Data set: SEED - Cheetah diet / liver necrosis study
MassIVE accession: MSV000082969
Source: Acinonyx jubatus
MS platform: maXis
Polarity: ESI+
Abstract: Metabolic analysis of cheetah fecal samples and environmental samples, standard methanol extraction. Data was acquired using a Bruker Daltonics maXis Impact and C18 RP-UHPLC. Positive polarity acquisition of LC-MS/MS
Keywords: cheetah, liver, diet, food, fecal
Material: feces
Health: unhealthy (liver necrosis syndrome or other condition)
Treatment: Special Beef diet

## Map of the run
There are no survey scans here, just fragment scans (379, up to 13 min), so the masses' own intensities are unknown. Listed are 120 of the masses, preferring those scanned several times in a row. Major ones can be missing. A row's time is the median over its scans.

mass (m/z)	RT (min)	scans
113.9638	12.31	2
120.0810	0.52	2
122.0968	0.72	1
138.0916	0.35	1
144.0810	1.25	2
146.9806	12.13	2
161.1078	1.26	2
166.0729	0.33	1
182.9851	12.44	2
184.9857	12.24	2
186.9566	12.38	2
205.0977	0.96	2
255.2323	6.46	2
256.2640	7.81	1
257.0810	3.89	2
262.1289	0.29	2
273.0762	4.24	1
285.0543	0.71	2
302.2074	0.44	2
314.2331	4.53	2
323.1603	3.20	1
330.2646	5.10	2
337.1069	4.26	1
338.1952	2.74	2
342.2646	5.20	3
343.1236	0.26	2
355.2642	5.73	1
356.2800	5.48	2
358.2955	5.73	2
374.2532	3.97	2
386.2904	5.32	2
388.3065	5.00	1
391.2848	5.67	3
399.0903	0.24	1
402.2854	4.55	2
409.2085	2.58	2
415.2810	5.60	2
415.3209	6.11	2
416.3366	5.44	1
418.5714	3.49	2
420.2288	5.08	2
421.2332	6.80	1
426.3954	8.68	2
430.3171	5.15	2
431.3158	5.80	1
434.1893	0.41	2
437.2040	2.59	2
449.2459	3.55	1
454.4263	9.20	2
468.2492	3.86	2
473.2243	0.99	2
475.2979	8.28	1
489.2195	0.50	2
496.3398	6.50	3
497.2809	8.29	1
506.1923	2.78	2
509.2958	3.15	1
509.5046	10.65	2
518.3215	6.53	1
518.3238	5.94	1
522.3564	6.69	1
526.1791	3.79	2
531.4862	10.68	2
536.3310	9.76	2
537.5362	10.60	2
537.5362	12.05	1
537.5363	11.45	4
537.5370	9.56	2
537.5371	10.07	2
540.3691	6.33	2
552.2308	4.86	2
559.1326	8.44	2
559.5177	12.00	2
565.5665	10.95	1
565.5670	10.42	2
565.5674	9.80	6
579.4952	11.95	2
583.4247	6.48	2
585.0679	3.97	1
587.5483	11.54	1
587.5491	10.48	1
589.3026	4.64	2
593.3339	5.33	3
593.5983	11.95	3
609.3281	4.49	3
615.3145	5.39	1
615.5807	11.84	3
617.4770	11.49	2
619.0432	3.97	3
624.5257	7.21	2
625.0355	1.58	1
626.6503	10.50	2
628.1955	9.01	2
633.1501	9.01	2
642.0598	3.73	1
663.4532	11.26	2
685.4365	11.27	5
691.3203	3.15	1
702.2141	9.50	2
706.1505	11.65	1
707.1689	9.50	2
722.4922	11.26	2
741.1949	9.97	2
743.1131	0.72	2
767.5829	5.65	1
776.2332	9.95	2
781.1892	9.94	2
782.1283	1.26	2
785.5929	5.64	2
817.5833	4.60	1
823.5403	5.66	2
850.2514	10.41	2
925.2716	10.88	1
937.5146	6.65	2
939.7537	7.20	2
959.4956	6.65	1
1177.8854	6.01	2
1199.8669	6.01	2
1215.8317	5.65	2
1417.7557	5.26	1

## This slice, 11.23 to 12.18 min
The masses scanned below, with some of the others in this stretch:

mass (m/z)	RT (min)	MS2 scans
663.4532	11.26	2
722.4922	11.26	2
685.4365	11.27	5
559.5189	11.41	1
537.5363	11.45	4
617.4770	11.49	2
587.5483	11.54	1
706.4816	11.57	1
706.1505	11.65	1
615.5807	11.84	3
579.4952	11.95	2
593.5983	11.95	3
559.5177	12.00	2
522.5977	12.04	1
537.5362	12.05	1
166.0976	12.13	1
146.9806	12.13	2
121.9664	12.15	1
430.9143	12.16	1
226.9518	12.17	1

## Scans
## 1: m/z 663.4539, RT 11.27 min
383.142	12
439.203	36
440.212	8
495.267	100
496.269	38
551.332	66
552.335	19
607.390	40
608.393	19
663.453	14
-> [M+H]+ of Tris(2,4-di-tert-butylphenyl)phosphate (C42H63O4P); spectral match. CC(C)(C)c1ccc(OP(=O)(Oc2ccc(C(C)(C)C)cc2C(C)(C)C)Oc2ccc(C(C)(C)C)cc2C(C)(C)C)c(C(C)(C)C)c1.
Peaks:
- 663.453 precursor
- 607.390 C38H56O4P+ loss of C4H8
- 551.332 C34H48O4P+ loss of C8H16
- 495.267 C30H40O4P+ loss of C12H24
- 439.203 C26H32O4P+
- 383.142 C22H24O4P+

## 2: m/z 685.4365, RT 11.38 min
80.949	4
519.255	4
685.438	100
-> Appears at about the same time as scan 1, and the two masses fit one molecule, C42H63O4P, as [M+H]+ there and [M+Na]+ here. The ion is then C42H63NaO4P+.

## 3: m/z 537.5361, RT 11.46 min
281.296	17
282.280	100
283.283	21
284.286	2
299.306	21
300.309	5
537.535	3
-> [M+H]+ of C34H68N2O2; a weak lead is N-[2-(hexadecanoylamino)ethyl]hexadecanamide, CCCCCCCCCCCCCCCC(=O)NCCNC(=O)CCCCCCCCCCCCCCC or something close to it. (p = 0.68).
Peaks:
- 537.535 precursor
- 299.306 C18H39N2O+
- 282.280 C18H36NO+
- 281.296 C18H37N2+

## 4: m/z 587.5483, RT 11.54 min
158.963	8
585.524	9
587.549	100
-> Likely inorganic or metal-containing ion. A better scan would help confirm this. (p = 0.78)

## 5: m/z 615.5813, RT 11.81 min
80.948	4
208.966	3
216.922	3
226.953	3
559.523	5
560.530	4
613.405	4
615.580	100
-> Ion formula C38H76N2NaO2+; adduct and structure open. This ion alone may not settle the call.

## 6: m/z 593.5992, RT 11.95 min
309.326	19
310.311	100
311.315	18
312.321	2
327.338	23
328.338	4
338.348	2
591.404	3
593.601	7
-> [M+H]+ of C38H76N2O2; probably CCCCCCCCCCCCCCCCCC(=O)NCCNC(=O)CCCCCCCCCCCCCCCCC or a near isomer. (p = 0.75).
Peaks:
- 593.601 precursor
- 327.338 C20H43N2O+
- 310.311 C20H40NO+
- 309.326 C20H41N2+

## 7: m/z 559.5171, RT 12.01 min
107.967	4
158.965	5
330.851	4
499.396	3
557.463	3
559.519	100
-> Likely inorganic or metal-containing ion. (p = 0.65)

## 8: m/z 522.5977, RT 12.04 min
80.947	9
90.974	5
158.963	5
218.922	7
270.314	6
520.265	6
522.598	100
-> Best ion formula, uncertain: C36H76N+. A better scan would help confirm this.

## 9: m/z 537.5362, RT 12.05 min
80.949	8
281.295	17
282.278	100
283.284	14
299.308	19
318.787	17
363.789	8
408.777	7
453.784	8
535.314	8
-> Best ion formula, uncertain: C34H69N2O2+. A better scan would help confirm this.

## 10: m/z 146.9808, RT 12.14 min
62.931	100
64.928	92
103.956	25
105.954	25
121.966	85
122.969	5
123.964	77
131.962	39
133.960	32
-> Likely inorganic or metal-containing ion. (p = 0.80)

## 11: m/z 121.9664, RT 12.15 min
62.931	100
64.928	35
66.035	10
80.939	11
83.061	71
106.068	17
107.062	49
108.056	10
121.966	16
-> Likely inorganic or metal-containing ion. A better scan would help confirm this. (p = 0.78)

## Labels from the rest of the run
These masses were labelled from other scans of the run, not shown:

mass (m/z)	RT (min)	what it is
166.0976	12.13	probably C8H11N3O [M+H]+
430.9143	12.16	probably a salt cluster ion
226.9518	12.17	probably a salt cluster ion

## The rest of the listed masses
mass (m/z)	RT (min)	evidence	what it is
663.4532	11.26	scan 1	putatively Tris(2,4-di-tert-butylphenyl)phosphate, C42H63O4P [M+H]+, usually a lab contaminant
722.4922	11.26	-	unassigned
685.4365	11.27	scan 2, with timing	probably [M+Na]+ of the molecule that gives 663.4532 (putatively Tris(2,4-di-tert-butylphenyl)phosphate), usually a lab contaminant
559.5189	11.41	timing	probably [M+Na]+ of the molecule that gives 537.5363 (tentatively N-[2-(hexadecanoylamino)ethyl]hexadecanamide or an isomer), usually a lab contaminant
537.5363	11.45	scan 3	tentatively N-[2-(hexadecanoylamino)ethyl]hexadecanamide or an isomer, C34H68N2O2 [M+H]+, usually a lab contaminant
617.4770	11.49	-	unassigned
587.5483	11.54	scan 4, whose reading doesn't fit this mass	unassigned
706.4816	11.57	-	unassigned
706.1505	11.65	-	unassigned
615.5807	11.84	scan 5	probably C38H76N2NaO2+
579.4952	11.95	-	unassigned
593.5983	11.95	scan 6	likely CCCCCCCCCCCCCCCCCC(=O)NCCNC(=O)CCCCCCCCCCCCCCCCC or an isomer, C38H76N2O2 [M+H]+, usually a lab contaminant
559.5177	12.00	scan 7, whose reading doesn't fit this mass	unassigned
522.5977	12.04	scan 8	tentatively C36H76N+
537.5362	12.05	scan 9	tentatively C34H69N2O2+
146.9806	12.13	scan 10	probably an inorganic or metal-containing ion
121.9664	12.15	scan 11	probably an inorganic or metal-containing ion

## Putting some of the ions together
- At 11.26 min, 2 masses probably come from one molecule, putatively Tris(2,4-di-tert-butylphenyl)phosphate (C42H63O4P), usually a lab contaminant: 663.4532 [M+H]+ and 685.4365 [M+Na]+.
- At 11.45 min, 2 masses probably come from one molecule, tentatively N-[2-(hexadecanoylamino)ethyl]hexadecanamide or an isomer (C34H68N2O2), usually a lab contaminant: 537.5363 [M+H]+ and 559.5189 [M+Na]+.